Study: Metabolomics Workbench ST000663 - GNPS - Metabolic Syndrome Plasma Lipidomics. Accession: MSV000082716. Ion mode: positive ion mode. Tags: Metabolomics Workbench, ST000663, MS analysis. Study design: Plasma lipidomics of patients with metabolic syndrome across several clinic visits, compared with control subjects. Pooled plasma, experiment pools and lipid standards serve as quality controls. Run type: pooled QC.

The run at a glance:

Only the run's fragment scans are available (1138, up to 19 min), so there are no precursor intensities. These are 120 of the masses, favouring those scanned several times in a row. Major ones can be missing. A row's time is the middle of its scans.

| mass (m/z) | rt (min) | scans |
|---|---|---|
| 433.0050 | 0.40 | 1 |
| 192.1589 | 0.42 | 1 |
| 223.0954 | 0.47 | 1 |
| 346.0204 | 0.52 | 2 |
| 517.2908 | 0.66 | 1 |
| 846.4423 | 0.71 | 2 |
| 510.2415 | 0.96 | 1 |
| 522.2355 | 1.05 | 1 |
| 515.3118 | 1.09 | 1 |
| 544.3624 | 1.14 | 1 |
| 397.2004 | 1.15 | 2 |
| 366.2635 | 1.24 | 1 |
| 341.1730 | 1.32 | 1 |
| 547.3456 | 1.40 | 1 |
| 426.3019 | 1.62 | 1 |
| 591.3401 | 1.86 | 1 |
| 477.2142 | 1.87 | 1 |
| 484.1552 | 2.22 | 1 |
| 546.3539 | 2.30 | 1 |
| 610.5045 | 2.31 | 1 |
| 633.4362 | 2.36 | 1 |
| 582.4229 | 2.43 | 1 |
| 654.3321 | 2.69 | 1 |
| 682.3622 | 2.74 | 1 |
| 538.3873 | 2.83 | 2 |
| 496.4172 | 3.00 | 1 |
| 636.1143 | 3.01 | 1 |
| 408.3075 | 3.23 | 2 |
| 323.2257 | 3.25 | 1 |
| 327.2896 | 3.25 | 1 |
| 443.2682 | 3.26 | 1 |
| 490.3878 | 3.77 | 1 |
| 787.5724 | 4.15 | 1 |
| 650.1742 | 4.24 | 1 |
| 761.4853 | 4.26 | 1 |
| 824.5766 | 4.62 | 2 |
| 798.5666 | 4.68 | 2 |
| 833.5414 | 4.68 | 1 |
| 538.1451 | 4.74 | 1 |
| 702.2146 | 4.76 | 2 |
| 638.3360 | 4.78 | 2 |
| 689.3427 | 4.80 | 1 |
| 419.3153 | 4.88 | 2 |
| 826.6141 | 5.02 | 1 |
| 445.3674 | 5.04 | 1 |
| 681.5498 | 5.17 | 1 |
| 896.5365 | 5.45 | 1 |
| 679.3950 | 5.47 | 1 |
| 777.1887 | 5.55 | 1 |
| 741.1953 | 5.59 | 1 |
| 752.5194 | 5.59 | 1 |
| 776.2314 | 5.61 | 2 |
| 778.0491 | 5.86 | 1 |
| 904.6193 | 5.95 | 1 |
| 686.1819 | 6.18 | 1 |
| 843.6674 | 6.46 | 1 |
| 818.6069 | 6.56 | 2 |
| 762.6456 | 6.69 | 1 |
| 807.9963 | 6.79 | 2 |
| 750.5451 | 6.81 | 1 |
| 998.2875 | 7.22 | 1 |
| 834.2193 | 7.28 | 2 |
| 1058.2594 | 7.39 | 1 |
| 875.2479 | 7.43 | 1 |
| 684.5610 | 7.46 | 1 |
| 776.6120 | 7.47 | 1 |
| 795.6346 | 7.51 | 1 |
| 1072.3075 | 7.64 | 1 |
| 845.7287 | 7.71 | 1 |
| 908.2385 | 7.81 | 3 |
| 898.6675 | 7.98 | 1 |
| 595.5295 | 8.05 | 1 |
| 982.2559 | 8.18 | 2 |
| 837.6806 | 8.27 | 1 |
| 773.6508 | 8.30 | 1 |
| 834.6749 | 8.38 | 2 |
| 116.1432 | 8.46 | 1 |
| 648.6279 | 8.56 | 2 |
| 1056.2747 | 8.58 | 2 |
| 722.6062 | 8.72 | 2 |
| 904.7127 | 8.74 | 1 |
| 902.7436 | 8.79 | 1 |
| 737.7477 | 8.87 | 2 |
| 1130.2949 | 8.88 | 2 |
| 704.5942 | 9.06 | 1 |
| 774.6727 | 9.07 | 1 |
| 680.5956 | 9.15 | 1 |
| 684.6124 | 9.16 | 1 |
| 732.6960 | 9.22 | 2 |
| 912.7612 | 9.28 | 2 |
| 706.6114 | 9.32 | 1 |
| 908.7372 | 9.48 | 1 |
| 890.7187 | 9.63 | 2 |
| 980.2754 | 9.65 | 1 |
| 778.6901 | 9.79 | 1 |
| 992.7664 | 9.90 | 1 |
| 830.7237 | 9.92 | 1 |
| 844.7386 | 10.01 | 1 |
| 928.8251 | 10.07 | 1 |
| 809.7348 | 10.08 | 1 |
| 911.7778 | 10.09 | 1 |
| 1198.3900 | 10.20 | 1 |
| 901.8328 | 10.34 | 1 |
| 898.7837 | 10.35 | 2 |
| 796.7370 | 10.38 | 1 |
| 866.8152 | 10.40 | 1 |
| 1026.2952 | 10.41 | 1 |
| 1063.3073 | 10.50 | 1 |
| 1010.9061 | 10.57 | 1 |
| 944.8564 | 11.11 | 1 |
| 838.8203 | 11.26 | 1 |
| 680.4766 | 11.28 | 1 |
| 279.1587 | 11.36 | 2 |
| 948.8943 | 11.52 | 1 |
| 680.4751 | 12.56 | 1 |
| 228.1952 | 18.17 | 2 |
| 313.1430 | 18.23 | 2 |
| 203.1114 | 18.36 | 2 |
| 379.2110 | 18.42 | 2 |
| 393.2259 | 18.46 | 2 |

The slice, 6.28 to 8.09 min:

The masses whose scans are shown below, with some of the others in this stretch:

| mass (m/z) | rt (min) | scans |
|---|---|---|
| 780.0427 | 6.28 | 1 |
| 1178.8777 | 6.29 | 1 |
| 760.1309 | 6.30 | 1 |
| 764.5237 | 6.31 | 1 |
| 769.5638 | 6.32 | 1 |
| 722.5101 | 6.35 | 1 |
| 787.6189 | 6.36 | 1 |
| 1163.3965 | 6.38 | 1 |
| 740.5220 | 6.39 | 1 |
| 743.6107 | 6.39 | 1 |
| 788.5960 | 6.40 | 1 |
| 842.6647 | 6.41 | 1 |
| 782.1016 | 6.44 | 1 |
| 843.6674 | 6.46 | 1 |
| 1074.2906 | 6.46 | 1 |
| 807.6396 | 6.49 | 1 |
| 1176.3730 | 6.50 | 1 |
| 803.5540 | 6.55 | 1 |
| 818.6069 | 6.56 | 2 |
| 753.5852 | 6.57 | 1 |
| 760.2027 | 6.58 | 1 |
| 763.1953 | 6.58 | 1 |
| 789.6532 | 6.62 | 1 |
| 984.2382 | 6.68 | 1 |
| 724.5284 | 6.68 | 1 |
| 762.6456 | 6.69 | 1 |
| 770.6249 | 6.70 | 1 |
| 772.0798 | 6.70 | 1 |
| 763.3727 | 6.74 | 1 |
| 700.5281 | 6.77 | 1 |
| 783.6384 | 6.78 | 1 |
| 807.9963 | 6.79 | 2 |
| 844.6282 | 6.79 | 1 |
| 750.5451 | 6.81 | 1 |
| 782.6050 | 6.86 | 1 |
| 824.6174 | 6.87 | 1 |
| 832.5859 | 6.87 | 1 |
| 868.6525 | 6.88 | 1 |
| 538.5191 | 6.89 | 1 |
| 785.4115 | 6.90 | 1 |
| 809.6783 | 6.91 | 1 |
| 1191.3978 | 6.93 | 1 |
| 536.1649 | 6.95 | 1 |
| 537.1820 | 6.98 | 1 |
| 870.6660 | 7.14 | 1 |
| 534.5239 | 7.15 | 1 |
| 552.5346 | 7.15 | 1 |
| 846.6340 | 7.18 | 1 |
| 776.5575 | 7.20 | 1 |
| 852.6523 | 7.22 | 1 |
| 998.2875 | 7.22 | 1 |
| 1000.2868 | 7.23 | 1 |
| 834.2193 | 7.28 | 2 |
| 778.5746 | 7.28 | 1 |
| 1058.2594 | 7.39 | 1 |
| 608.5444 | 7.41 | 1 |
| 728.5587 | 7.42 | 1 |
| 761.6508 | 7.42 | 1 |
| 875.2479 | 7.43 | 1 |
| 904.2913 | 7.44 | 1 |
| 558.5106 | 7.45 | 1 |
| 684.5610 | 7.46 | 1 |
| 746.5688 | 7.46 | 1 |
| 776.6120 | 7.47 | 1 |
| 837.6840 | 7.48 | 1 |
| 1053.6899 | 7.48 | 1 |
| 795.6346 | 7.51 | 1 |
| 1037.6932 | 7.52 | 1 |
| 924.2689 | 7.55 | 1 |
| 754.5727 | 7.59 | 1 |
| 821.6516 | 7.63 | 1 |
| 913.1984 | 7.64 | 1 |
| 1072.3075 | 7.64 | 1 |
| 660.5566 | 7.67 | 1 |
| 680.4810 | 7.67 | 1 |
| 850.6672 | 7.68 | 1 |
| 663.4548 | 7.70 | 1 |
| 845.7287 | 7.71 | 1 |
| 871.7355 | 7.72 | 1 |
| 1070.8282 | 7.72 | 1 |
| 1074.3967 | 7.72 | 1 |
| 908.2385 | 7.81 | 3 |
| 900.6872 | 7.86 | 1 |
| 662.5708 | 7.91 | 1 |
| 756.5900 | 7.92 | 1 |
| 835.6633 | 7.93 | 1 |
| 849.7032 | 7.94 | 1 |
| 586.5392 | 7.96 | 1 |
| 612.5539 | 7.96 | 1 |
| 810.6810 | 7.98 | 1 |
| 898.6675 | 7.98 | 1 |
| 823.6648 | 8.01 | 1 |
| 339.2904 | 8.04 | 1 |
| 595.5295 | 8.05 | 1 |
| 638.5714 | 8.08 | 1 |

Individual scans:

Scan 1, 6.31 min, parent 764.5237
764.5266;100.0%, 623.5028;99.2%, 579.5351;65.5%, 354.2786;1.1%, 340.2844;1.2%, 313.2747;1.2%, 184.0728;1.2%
phosphatidylethanolamine; PE 38:6; C43H74NO8P; [M+H]+. Sum composition; the individual chains are not resolved.
Peak formulas, by exact mass:
  764.5266 = precursor
  623.5028 = C41H67O4+
  579.5351 = C37H71O4+

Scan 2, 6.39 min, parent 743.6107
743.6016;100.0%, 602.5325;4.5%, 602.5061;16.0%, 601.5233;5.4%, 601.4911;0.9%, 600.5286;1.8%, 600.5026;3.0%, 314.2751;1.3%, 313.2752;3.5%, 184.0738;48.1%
C42H84N2O6P+; most likely C42H83N2O6P as [M+H]+. No structure assigned.
Peak formulas, by exact mass:
  743.6016 = precursor
  184.0738 = C5H15NO4P+

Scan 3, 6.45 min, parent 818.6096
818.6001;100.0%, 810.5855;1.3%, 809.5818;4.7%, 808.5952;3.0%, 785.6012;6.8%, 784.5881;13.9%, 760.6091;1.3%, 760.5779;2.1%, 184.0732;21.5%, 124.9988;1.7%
C48H85NO7P+; most likely C48H84NO7P as [M+H]+. No structure assigned.

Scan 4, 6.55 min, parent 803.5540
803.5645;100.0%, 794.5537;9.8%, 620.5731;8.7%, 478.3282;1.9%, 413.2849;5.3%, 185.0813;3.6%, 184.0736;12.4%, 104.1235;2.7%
Tentatively the lipid PC 34:4;O2 (C42H76NO10P, [M+NH4]+).

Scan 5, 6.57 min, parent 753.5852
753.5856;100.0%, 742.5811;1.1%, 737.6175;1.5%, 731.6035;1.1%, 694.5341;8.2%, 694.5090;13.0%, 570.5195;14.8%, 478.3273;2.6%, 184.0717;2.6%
Likely the lipid SM 36:1;O2 (C41H83N2O6P, [M+Na]+). This scan alone may not settle the call.
Peak formulas, by exact mass:
  753.5856 = precursor
  570.5195 = C36H69NNaO2+

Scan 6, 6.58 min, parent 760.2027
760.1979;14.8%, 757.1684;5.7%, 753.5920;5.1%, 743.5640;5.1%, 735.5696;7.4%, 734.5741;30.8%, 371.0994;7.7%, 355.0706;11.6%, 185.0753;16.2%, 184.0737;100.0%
Likely siloxane background ion. This scan alone may not settle the call.

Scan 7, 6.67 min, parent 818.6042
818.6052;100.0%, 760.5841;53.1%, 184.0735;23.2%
Ion formula probably C48H85NO7P+. This scan alone may not settle the call.

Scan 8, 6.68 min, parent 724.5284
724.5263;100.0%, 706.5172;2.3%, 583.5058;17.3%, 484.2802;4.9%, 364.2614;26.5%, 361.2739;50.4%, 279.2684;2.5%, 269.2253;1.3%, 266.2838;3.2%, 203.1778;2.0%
Tentatively the lipid PE O-36:5 (C41H74NO7P, [M+H]+).
Peak formulas, by exact mass:
  724.5263 = precursor
  706.5172 = C41H73NO6P+
  583.5058 = C39H67O3+
  484.2802 = C25H43NO6P+
  361.2739 = C23H37O3+
  279.2684 = C19H35O+
  266.2838 = C18H36N+

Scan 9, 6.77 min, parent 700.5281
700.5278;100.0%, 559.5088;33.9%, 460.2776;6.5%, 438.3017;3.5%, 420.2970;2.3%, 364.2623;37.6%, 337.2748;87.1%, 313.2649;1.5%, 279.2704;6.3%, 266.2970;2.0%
Tentatively the lipid PE O-34:3 (C39H74NO7P, [M+H]+).
Peak formulas, by exact mass:
  700.5278 = precursor
  559.5088 = C37H67O3+
  337.2748 = C21H37O3+

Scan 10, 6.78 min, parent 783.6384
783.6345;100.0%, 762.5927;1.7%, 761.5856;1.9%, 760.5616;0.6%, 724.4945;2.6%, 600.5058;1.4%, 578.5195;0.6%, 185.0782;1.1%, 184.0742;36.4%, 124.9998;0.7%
sphingomyelin; SM 40:3;O2; C45H87N2O6P; [M+H]+. Sum composition; the individual chains are not resolved.

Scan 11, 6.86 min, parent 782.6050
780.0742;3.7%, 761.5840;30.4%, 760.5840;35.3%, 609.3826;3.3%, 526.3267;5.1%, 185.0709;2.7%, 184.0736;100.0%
Ion formula probably C45H85NO7P+.
Peak formulas, by exact mass:
  526.3267 = C28H49NO6P+
  184.0736 = C5H15NO4P+

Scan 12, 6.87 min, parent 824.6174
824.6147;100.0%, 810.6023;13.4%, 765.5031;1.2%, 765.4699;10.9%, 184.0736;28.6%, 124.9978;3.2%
The ion is C47H87NO8P+. Class: Glycerophospholipids. This scan alone may not settle the call.
Peak formulas, by exact mass:
  824.6147 = precursor
  810.6023 = C46H85NO8P+
  184.0736 = C5H15NO4P+

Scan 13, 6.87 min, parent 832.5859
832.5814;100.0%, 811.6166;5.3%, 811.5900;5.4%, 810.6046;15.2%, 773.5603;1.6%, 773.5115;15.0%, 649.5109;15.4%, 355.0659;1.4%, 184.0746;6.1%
C46H84NNaO8P+; most likely C46H84NO8P as [M+Na]+. No structure assigned. Class: Glycerophospholipids. This scan alone may not settle the call.
Peak formulas, by exact mass:
  832.5814 = precursor
  773.5115 = C43H75NaO8P+
  184.0746 = C12H10NO+

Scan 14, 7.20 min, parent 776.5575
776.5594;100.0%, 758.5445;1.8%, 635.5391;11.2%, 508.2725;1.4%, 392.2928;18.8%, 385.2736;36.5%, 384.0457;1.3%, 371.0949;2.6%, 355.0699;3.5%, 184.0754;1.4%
Tentatively the lipid PE O-40:7 (C45H78NO7P, [M+H]+).
Peak formulas, by exact mass:
  776.5594 = precursor
  758.5445 = C45H77NO6P+
  635.5391 = C43H71O3+
  385.2736 = C25H37O3+

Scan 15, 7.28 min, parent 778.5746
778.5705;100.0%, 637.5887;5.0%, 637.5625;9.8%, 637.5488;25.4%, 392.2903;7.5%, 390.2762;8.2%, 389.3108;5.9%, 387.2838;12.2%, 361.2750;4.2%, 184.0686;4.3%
Ion formula probably C45H81NO7P+. Class: Glycerophospholipids.
Peak formulas, by exact mass:
  778.5705 = precursor
  637.5887 = C44H77O2+
  392.2903 = C20H43NO4P+
  390.2762 = C20H41NO4P+
  361.2750 = C23H37O3+

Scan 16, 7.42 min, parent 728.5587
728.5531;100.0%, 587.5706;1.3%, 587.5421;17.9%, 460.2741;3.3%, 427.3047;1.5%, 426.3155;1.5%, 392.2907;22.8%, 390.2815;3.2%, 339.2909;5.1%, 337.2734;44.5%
Tentatively the lipid PE O-36:3 (C41H78NO7P, [M+H]+).
Peak formulas, by exact mass:
  728.5531 = precursor
  587.5421 = C39H71O3+
  392.2907 = C20H43NO4P+
  337.2734 = C21H37O3+

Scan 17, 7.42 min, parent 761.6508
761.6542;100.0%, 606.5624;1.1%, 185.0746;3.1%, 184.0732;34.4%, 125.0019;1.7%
C43H90N2O6P+; most likely C43H89N2O6P as [M+H]+. No structure assigned.
Peak formulas, by exact mass:
  761.6542 = precursor
  184.0732 = C5H15NO4P+

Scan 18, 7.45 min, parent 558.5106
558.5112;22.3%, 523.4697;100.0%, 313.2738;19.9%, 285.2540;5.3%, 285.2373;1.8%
Ion formula probably C33H68NO5+.
Peak formulas, by exact mass:
  558.5112 = precursor
  523.4697 = C33H63O4+
  313.2738 = C19H37O3+

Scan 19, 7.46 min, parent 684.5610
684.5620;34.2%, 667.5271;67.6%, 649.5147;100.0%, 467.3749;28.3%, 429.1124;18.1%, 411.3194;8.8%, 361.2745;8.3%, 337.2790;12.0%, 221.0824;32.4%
Likely inorganic or metal-containing ion. This scan alone may not settle the call.

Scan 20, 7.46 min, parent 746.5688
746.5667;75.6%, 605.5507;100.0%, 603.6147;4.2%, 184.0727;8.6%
The ion is C41H81NO8P+. Class: Glycerophospholipids.
Peak formulas, by exact mass:
  746.5667 = precursor
  605.5507 = C39H73O4+
  184.0727 = C5H15NO4P+

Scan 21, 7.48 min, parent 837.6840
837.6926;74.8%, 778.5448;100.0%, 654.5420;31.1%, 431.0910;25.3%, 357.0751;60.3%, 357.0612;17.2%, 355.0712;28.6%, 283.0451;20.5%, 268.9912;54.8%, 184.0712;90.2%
Ion formula probably C49H94N2O6P+. This scan alone may not settle the call.

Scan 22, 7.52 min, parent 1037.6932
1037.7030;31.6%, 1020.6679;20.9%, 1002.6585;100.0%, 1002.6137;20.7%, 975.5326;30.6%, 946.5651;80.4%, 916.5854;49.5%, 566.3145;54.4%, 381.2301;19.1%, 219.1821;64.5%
Neutral losses: NH3 to 1020.6679, H2O + NH3 to 1002.6585.

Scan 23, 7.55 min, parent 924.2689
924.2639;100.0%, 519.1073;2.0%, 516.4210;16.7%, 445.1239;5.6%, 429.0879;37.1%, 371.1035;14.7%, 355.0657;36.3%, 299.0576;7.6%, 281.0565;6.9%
Likely siloxane background ion.

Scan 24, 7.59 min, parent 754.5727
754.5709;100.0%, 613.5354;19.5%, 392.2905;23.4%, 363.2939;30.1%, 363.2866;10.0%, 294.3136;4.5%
The ion is C43H81NO7P+. Class: Glycerophospholipids.
Peak formulas, by exact mass:
  754.5709 = precursor
  392.2905 = C20H43NO4P+
  294.3136 = C20H40N+

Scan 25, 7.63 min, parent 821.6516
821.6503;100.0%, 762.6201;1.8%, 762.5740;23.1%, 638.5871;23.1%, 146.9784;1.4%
C46H91N2NaO6P+; most likely C46H91N2O6P as [M+Na]+. No structure assigned. Class: Sphingolipids.
Peak formulas, by exact mass:
  821.6503 = precursor
  762.5740 = C43H82NNaO6P+

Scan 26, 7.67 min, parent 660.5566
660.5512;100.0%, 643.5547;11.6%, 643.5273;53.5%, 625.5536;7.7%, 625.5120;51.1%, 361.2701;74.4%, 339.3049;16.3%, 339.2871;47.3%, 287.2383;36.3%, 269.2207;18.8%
The ion is C41H74NO5+. This scan alone may not settle the call.

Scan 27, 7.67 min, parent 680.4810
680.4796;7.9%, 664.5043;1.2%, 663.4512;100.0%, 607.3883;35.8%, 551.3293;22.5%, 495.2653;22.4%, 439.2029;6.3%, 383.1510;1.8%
[M+NH4]+ of C42H63O4P; probably Tris(2,4-di-tert-butylphenyl)phosphate, CC(C)(C)c1ccc(OP(=O)(Oc2ccc(C(C)(C)C)cc2C(C)(C)C)Oc2ccc(C(C)(C)C)cc2C(C)(C)C)c(C(C)(C)C)c1 or a near isomer. Class: Organic phosphoric acids and derivatives.
Ranked candidates for C42H63O4P [M+NH4]+:
  Tris(2,4-di-tert-butylphenyl)phosphate, CC(C)(C)c1ccc(OP(=O)(Oc2ccc(C(C)(C)C)cc2C(C)(C)C)Oc2ccc(C(C)(C)C)cc2C(C)(C)C)c(C(C)(C)C)c1: 39%
  tris(3,5-ditert-butylphenyl) phosphate, CC(C)(C)c1cc(OP(=O)(Oc2cc(C(C)(C)C)cc(C(C)(C)C)c2)Oc2cc(C(C)(C)C)cc(C(C)(C)C)c2)cc(C(C)(C)C)c1: 4%
  something else: 57%
Peak formulas, by exact mass:
  680.4796 = precursor
  663.4512 = C42H64O4P+
  607.3883 = C38H56O4P+
  551.3293 = C34H48O4P+
  495.2653 = C30H40O4P+
  439.2029 = C26H32O4P+

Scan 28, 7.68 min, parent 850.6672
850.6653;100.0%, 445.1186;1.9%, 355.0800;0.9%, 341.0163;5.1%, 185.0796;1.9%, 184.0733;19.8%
ether phosphatidylcholine; PC O-42:5; C50H92NO7P; [M+H]+.
Peak formulas, by exact mass:
  850.6653 = precursor
  184.0733 = C5H15NO4P+

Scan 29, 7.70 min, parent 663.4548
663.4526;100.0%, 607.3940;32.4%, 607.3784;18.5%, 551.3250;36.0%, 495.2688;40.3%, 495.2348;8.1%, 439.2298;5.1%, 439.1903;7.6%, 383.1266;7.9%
Comes out with scan 27, and the two masses fit one molecule, C42H63O4P, as [M+NH4]+ there and [M+H]+ here. So this ion is probably C42H64O4P+.

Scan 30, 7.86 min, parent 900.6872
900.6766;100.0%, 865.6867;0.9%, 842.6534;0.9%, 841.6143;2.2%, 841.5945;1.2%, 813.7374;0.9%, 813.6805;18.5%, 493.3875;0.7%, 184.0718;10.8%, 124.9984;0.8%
Ion formula probably C54H95NO7P+. This scan alone may not settle the call.

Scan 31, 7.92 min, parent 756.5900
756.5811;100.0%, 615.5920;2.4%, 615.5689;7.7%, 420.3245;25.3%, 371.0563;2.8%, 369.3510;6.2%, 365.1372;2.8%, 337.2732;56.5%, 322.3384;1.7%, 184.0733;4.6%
Neutral losses: C2H8NO4P to 615.5689. Tentative formulas, best first: C43H83NO7P+, score 0.84. Top candidate: [M+H]+ of C43H82NO7P. Under C43H83NO7P+: fragment formulas: 615.5689 C41H75O3+, 420.3245 C22H47NO4P+, 369.3510 C27H45+, 337.2732 C21H37O3+, 184.0733 C5H15NO4P+. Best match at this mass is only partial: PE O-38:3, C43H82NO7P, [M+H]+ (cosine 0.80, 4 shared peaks).

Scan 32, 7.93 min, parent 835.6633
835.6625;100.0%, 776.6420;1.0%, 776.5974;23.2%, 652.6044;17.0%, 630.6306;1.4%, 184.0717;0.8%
The ion is C47H93N2NaO6P+.

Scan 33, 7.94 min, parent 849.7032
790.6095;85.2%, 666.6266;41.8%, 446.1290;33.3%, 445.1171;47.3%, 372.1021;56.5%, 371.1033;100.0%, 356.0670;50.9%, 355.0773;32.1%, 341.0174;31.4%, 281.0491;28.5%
Ion formula probably C47H98N2O8P+.

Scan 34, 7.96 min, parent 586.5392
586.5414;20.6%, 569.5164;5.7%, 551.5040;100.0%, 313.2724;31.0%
C35H72NO5+; most likely C35H68O5 as [M+NH4]+. No structure assigned. Class: Glycerolipids.
Peak formulas, by exact mass:
  586.5414 = precursor
  569.5164 = C35H69O5+
  551.5040 = C35H67O4+
  313.2724 = C19H37O3+

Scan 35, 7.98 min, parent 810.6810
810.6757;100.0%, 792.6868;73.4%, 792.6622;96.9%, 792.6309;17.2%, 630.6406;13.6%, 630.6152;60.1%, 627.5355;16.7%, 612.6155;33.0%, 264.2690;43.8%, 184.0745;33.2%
hexosylceramide; HexCer 18:1;O2/24:1; C48H91NO8; [M+H]+.
Peak formulas, by exact mass:
  810.6757 = precursor
  630.6152 = C42H80NO2+
  264.2690 = C18H34N+

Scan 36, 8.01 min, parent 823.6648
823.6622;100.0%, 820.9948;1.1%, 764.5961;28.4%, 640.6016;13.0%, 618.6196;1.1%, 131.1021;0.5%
C46H93N2NaO6P+; most likely C46H93N2O6P as [M+Na]+. No structure assigned.
Peak formulas, by exact mass:
  823.6622 = precursor
  764.5961 = C43H84NNaO6P+

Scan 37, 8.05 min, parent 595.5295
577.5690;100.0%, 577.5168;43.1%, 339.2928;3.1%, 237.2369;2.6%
Ion formula probably C37H71O5+. Some main peaks are unassigned, so the spectrum may be mixed.

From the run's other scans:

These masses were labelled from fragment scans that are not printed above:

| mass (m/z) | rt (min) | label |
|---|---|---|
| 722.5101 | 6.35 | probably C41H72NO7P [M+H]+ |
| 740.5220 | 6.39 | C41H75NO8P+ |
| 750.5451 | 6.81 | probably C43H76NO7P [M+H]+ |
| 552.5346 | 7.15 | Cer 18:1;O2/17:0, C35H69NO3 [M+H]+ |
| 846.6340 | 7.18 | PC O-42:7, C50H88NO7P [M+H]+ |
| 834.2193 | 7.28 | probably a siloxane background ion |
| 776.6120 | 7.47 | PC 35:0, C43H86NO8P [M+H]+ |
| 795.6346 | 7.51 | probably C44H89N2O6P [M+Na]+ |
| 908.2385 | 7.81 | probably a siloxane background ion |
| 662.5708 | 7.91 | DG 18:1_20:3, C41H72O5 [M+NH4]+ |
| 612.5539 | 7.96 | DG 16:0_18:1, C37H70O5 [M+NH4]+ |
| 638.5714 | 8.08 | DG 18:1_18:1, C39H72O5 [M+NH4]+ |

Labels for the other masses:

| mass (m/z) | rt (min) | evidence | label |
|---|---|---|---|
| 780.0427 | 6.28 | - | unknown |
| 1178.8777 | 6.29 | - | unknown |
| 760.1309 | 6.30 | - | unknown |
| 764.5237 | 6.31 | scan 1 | PE 38:6, C43H74NO8P [M+H]+ |
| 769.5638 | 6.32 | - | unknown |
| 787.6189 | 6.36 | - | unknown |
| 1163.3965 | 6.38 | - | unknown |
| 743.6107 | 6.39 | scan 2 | probably C42H83N2O6P [M+H]+ |
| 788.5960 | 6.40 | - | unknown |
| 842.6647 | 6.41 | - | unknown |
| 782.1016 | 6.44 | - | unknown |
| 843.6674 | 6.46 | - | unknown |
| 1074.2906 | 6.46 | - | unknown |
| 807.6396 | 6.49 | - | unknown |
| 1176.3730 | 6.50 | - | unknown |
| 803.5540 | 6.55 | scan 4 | tentatively PC 34:4;O2, C42H76NO10P [M+NH4]+ |
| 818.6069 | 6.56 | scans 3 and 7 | probably C48H84NO7P [M+H]+ |
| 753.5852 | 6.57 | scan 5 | likely SM 36:1;O2, C41H83N2O6P [M+Na]+ |
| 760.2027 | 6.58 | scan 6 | probably a siloxane background ion |
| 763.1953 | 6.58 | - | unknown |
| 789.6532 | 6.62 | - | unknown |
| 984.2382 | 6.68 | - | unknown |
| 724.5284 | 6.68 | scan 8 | tentatively PE O-36:5, C41H74NO7P [M+H]+ |
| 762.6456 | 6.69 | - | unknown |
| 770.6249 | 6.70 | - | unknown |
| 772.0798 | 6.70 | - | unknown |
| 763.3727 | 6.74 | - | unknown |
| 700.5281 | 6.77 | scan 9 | tentatively PE O-34:3, C39H74NO7P [M+H]+ |
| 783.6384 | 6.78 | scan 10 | SM 40:3;O2, C45H87N2O6P [M+H]+ |
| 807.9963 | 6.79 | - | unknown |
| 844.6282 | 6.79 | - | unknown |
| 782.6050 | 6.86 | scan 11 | tentatively C45H85NO7P+ |
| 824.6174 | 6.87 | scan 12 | probably C47H87NO8P+ |
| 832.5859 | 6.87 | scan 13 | probably C46H84NO8P [M+Na]+ |
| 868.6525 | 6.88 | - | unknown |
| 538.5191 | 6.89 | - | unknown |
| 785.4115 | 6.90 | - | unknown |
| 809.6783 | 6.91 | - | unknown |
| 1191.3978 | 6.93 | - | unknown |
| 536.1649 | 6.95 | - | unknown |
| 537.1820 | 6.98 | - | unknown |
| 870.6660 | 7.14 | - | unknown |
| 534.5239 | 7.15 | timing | probably [M+H-H2O]+ of the molecule that gives 552.5346 (Cer 18:1;O2/17:0) |
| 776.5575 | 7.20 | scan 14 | tentatively PE O-40:7, C45H78NO7P [M+H]+ |
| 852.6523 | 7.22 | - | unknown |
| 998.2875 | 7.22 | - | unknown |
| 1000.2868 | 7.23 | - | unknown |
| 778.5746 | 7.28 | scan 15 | tentatively C45H81NO7P+ |
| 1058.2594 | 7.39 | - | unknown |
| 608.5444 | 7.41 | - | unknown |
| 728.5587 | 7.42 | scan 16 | tentatively PE O-36:3, C41H78NO7P [M+H]+ |
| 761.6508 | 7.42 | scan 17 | probably C43H89N2O6P [M+H]+ |
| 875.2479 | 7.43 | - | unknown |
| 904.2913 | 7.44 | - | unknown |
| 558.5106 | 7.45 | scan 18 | tentatively C33H68NO5+ |
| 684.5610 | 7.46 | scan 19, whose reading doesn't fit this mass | unknown |
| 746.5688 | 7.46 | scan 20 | C41H81NO8P+ |
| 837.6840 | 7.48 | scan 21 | tentatively C49H94N2O6P+ |
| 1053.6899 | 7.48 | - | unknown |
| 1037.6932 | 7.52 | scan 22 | unknown |
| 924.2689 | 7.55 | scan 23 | probably a siloxane background ion |
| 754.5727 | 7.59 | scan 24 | C43H81NO7P+ |
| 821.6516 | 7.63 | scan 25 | probably C46H91N2O6P [M+Na]+ |
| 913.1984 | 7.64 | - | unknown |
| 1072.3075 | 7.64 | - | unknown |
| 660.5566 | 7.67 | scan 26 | probably C41H74NO5+ |
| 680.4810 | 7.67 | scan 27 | likely Tris(2,4-di-tert-butylphenyl)phosphate or an isomer, C42H63O4P [M+NH4]+, usually a lab contaminant |
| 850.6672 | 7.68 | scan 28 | PC O-42:5, C50H92NO7P [M+H]+ |
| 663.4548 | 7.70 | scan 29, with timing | probably [M+H]+ of the molecule that gives 680.4810 (likely Tris(2,4-di-tert-butylphenyl)phosphate or an isomer), usually a lab contaminant |
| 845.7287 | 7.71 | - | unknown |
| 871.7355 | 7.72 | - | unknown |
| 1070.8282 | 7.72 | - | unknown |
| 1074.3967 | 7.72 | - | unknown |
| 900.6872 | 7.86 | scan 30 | tentatively C54H95NO7P+ |
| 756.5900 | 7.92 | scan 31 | unknown |
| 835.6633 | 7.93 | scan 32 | probably C47H93N2NaO6P+ |
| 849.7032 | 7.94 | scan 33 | tentatively C47H98N2O8P+ |
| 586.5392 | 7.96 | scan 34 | probably C35H68O5 [M+NH4]+ |
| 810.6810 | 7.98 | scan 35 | HexCer 18:1;O2/24:1, C48H91NO8 [M+H]+ |
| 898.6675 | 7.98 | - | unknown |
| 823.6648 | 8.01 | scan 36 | probably C46H93N2O6P [M+Na]+ |
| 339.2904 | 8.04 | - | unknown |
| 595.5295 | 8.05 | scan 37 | tentatively C37H71O5+ (the spectrum may be mixed) |

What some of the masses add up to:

- At 7.15 min, 2 masses probably come from one molecule, Cer 18:1;O2/17:0 (C35H69NO3): 552.5346 [M+H]+ and 534.5239 [M+H-H2O]+.
- At 7.67 min, 2 masses probably come from one molecule, likely Tris(2,4-di-tert-butylphenyl)phosphate or an isomer (C42H63O4P), usually a lab contaminant: 680.4810 [M+NH4]+ and 663.4548 [M+H]+.